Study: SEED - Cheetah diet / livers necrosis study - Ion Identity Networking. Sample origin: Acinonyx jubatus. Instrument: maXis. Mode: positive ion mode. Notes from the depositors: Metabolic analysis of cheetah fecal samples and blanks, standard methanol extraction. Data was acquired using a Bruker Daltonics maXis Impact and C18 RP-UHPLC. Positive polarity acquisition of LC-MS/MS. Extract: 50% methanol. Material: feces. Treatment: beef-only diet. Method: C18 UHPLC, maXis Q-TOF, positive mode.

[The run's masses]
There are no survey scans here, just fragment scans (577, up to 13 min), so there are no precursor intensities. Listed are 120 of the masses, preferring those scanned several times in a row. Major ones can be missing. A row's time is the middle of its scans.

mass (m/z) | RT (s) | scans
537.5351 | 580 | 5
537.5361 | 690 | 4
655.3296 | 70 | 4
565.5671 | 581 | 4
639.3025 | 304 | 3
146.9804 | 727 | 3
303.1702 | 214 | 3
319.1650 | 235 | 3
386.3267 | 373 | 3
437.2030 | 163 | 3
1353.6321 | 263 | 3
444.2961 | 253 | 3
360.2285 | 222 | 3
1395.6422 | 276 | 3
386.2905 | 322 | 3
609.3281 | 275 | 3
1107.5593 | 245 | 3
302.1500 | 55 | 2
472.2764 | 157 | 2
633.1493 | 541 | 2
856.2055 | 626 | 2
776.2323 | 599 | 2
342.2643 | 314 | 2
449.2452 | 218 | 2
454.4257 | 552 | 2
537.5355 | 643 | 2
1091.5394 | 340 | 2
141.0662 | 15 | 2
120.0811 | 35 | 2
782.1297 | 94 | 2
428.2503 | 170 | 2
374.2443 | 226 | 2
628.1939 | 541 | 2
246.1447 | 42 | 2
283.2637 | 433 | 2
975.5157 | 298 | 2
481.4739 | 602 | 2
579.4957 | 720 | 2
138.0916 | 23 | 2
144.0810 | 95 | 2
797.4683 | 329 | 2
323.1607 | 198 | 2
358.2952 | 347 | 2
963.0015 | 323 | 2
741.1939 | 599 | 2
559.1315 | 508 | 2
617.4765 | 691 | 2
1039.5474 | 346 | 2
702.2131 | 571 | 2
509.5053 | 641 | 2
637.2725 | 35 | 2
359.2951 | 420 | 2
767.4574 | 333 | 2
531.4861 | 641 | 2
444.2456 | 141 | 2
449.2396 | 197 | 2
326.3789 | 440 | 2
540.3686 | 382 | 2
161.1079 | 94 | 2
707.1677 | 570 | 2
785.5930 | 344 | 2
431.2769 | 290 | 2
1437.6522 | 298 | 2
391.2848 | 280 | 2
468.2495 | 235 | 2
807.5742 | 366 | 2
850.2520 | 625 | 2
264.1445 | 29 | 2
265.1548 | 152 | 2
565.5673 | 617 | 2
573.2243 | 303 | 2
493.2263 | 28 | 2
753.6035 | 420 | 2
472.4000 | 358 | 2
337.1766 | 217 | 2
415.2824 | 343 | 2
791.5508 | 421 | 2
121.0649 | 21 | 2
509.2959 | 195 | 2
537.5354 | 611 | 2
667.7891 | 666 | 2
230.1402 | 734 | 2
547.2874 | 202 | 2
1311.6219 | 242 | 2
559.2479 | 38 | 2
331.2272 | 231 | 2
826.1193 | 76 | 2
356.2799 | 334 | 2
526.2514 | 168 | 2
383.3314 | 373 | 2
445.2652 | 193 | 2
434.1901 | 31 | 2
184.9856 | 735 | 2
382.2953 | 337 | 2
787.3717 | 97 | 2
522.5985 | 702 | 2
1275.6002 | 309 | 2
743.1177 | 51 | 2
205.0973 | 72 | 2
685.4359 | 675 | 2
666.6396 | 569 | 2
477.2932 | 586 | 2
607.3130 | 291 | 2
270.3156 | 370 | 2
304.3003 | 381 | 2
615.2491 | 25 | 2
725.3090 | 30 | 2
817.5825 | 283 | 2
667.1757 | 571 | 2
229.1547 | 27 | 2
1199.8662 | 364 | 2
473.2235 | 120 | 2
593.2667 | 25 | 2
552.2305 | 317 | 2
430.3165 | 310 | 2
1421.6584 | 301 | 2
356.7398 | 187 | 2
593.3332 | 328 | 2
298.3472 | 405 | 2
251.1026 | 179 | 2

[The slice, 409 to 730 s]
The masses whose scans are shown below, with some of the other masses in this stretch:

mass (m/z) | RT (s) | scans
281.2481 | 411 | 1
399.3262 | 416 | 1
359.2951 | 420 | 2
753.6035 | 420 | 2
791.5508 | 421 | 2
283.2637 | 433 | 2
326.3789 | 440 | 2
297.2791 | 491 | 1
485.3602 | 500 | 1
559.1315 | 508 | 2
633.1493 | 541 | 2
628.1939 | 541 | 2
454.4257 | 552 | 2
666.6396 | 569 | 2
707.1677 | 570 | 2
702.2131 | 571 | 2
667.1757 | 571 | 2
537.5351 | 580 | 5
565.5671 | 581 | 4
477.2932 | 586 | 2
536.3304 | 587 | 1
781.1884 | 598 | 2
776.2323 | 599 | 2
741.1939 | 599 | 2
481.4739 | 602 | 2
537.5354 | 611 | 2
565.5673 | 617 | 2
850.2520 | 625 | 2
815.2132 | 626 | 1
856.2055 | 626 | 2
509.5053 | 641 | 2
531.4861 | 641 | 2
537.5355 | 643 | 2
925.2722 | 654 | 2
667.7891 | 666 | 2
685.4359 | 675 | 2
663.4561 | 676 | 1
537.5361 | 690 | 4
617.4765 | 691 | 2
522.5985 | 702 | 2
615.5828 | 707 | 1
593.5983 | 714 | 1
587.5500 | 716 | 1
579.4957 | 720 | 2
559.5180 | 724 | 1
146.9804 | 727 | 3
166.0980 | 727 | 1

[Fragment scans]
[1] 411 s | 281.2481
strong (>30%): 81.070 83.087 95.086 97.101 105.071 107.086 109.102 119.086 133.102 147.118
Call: Composition C18H33O2+; not identified further. Likely class: Fatty Acyls.
Fragment ions:
  81.070: C6H9+
  95.086: C7H11+
  97.101: C7H13+
  105.071: C8H9+
  107.086: C8H11+
  109.102: C8H13+
  119.086: C9H11+
  133.102: C10H13+
  147.118: C11H15+

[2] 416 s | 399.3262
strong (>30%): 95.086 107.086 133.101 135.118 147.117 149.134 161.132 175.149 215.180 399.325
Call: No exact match. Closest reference: 5beta-Cholestane-3alpha,7alpha,26-triol, CC(CO)CCCC(C)C1CCC2C3C(O)CC4CC(O)CCC4(C)C3CCC12C ([M+H-2H2O]+ 385.3465), shifted by +13.9793 (+O -H2). (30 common, 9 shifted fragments) That gives C27H43O2+. Suggests CH2 oxidized to a carbonyl.
Fragment ions:
  95.086: C7H11+
  107.086: C8H11+
  133.101: C10H13+
  135.118: C10H15+
  147.117: C11H15+
  149.134: C11H17+
  161.132: C12H17+
  175.149: C13H19+
  215.180: C16H23+
  399.325: C27H43O2+ (precursor)

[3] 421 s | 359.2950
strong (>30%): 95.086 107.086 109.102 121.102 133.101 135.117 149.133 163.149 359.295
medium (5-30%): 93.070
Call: Composition C24H39O2+; not identified further.
Fragment ions:
  93.070: C7H9+
  95.086: C7H11+
  107.086: C8H11+
  109.102: C8H13+
  121.102: C9H13+
  133.101: C10H13+
  135.117: C10H15+
  149.133: C11H17+
  163.149: C12H19+
  359.295: C24H39O2+ (precursor)

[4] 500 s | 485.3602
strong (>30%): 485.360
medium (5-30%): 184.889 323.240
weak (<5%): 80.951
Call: Composition C29H50NaO4+; not identified further. Another ion of the same compound would help confirm this.

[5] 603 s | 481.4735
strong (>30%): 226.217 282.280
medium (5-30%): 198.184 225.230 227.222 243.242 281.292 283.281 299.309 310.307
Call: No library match. Tentative formulas, best first: C30H61N2O2+, score 0.11.

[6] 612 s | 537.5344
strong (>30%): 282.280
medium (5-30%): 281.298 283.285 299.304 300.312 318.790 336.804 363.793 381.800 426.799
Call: [M+H]+ of C34H68N2O2; a weak lead is N-[2-(hexadecanoylamino)ethyl]hexadecanamide, CCCCCCCCCCCCCCCC(=O)NCCNC(=O)CCCCCCCCCCCCCCC or something close to it.
Fragment ions:
  282.280: C18H36NO+

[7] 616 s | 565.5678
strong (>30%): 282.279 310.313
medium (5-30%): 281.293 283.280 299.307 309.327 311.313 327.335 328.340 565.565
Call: Ion formula probably C36H73N2O2+. The call may need more than this one scan.

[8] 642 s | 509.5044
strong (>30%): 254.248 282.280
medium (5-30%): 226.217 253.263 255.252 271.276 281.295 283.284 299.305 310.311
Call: [M+H]+ of C32H64N2O2; a weak lead is N-[2-(tetradecanoylamino)ethyl]hexadecanamide, CCCCCCCCCCCCCCCC(=O)NCCNC(=O)CCCCCCCCCCCCC or something close to it.
Fragment ions:
  226.217: C14H28NO+
  253.263: C16H33N2+
  254.248: C16H32NO+
  281.295: C18H37N2+
  282.280: C18H36NO+
  310.311: C20H40NO+

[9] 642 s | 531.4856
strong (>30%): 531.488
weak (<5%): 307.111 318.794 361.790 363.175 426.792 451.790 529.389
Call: Elutes with scan 8, and the two masses fit one molecule, C32H64N2O2, as [M+H]+ there and [M+Na]+ here. That would make the ion C32H64N2NaO2+.

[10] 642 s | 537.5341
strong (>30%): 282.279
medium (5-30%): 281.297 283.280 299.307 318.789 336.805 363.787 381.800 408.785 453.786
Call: [M+H]+ of C34H68N2O2; a weak lead is N-[2-(hexadecanoylamino)ethyl]hexadecanamide, CCCCCCCCCCCCCCCC(=O)NCCNC(=O)CCCCCCCCCCCCCCC or something close to it. Likely class: Fatty Acyls.
Fragment ions:
  281.297: C18H37N2+
  282.279: C18H36NO+
  299.307: C18H39N2O+

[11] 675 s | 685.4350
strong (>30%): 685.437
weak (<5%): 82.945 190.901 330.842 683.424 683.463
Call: Composition C42H63NaO4P+; not identified further. Another ion of the same compound would help confirm this.

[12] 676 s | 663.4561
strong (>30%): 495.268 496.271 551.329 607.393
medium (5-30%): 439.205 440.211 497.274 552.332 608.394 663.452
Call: Neutral formula C42H63O4P ([M+H]+); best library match Tris(2,4-di-tert-butylphenyl)phosphate, SMILES CC(C)(C)c1ccc(OP(=O)(Oc2ccc(C(C)(C)C)cc2C(C)(C)C)Oc2ccc(C(C)(C)C)cc2C(C)(C)C)c(C(C)(C)C)c1. Class: Organic acids and derivatives > Organic phosphoric acids and derivatives.
Fragment ions:
  439.205: C26H32O4P+
  495.268: C30H40O4P+
  551.329: C34H48O4P+
  607.393: C38H56O4P+ (C4H8 lost)
  663.452: C42H64O4P+ (precursor)

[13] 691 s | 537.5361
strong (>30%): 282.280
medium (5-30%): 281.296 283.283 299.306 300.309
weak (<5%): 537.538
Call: [M+H]+ of C34H68N2O2; a weak lead is N-[2-(hexadecanoylamino)ethyl]hexadecanamide, CCCCCCCCCCCCCCCC(=O)NCCNC(=O)CCCCCCCCCCCCCCC or something close to it. Likely class: Fatty Acyls.
Fragment ions:
  281.296: C18H37N2+
  282.280: C18H36NO+
  299.306: C18H39N2O+
  537.538: C34H69N2O2+ (precursor)

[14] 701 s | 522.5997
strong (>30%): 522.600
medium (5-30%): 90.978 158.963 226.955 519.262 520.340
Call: Reads as inorganic or metal-containing ion.

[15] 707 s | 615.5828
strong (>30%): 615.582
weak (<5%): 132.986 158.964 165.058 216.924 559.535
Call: Reads as inorganic or metal-containing ion.

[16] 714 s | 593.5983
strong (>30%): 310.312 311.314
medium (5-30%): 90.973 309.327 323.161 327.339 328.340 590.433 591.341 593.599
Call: Ion formula probably C38H77N2O2+. The call may need more than this one scan.
Fragment ions:
  309.327: C20H41N2+
  310.312: C20H40NO+
  327.339: C20H43N2O+
  593.599: C38H77N2O2+ (precursor)
Chance of each structure for C38H76N2O2 [M+H]+:
  CCCCCCCCCCCCCCCCCC(=O)NCCNC(=O)CCCCCCCCCCCCCCCCC, p=0.52
  N-(2-aminoethyl)-N-octadecanoyloctadecanamide, CCCCCCCCCCCCCCCCCC(=O)N(CCN)C(=O)CCCCCCCCCCCCCCCCC, p=0.03
  something else, p=0.45

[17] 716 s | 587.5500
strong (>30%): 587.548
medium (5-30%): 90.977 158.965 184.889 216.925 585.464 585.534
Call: Reads as inorganic or metal-containing ion.

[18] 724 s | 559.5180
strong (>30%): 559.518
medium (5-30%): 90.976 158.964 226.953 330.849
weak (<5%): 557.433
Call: Reads as inorganic or metal-containing ion.

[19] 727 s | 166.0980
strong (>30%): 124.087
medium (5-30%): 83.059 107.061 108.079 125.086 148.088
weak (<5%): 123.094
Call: Likely formula C8H11N3O ([M+H]+, ion C8H12N3O+). This scan alone may not settle the call.
Fragment ions:
  107.061: C6H7N2+ (C2H5NO lost)
  124.087: C6H10N3+ (C2H2O lost)
  148.088: C8H10N3+ (H2O lost)

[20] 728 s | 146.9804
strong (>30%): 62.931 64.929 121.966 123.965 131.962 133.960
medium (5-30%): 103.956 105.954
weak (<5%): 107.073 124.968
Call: Reads as inorganic or metal-containing ion.

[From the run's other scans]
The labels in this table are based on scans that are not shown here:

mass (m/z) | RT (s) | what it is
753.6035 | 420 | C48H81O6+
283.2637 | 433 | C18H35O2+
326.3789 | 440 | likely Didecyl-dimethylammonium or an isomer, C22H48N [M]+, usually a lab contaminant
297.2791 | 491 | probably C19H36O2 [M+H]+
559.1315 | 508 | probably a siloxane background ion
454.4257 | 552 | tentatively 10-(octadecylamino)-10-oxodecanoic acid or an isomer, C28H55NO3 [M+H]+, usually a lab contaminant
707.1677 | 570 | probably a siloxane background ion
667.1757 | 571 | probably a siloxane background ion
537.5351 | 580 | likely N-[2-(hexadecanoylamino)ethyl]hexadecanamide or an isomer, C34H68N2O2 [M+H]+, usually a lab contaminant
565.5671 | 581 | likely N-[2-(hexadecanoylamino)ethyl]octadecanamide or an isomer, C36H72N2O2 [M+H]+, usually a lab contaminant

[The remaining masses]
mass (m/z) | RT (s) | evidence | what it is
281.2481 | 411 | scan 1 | C18H33O2+
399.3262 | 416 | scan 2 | C27H43O2+
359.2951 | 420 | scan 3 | C24H39O2+
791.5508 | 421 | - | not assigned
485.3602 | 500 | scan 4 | probably C29H50NaO4+
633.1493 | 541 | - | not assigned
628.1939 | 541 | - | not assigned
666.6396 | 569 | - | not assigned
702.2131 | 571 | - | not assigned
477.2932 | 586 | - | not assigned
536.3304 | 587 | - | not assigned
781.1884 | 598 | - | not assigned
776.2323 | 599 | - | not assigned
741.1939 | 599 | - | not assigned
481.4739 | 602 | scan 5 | not assigned
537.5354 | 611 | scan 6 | tentatively N-[2-(hexadecanoylamino)ethyl]hexadecanamide or an isomer, C34H68N2O2 [M+H]+, usually a lab contaminant
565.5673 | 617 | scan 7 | tentatively C36H73N2O2+
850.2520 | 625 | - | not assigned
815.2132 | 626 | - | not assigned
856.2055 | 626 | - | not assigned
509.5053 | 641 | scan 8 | tentatively N-[2-(tetradecanoylamino)ethyl]hexadecanamide or an isomer, C32H64N2O2 [M+H]+, usually a lab contaminant
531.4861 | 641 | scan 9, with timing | probably [M+Na]+ of the molecule that gives 509.5053 (C32H64N2O2), usually a lab contaminant
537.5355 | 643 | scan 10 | tentatively N-[2-(hexadecanoylamino)ethyl]hexadecanamide or an isomer, C34H68N2O2 [M+H]+, usually a lab contaminant
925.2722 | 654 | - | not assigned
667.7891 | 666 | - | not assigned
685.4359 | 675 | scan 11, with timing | probably [M+Na]+ of the molecule that gives 663.4561 (putatively Tris(2,4-di-tert-butylphenyl)phosphate), usually a lab contaminant
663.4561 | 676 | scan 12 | putatively Tris(2,4-di-tert-butylphenyl)phosphate, C42H63O4P [M+H]+, usually a lab contaminant
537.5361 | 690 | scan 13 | tentatively N-[2-(hexadecanoylamino)ethyl]hexadecanamide or an isomer, C34H68N2O2 [M+H]+, usually a lab contaminant
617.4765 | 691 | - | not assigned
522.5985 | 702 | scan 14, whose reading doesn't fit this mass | not assigned
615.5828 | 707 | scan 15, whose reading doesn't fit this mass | not assigned
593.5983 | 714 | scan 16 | tentatively C38H77N2O2+
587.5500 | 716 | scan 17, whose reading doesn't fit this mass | not assigned
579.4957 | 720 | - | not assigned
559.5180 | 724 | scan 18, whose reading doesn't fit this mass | not assigned
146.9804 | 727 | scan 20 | probably an inorganic or metal-containing ion
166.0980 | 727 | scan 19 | probably C8H11N3O [M+H]+

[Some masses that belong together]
- At 641 s, 2 masses probably come from one molecule, tentatively N-[2-(tetradecanoylamino)ethyl]hexadecanamide or an isomer (C32H64N2O2), usually a lab contaminant: 509.5053 [M+H]+ and 531.4861 [M+Na]+.
- At 676 s, 2 masses probably come from one molecule, putatively Tris(2,4-di-tert-butylphenyl)phosphate (C42H63O4P), usually a lab contaminant: 663.4561 [M+H]+ and 685.4359 [M+Na]+.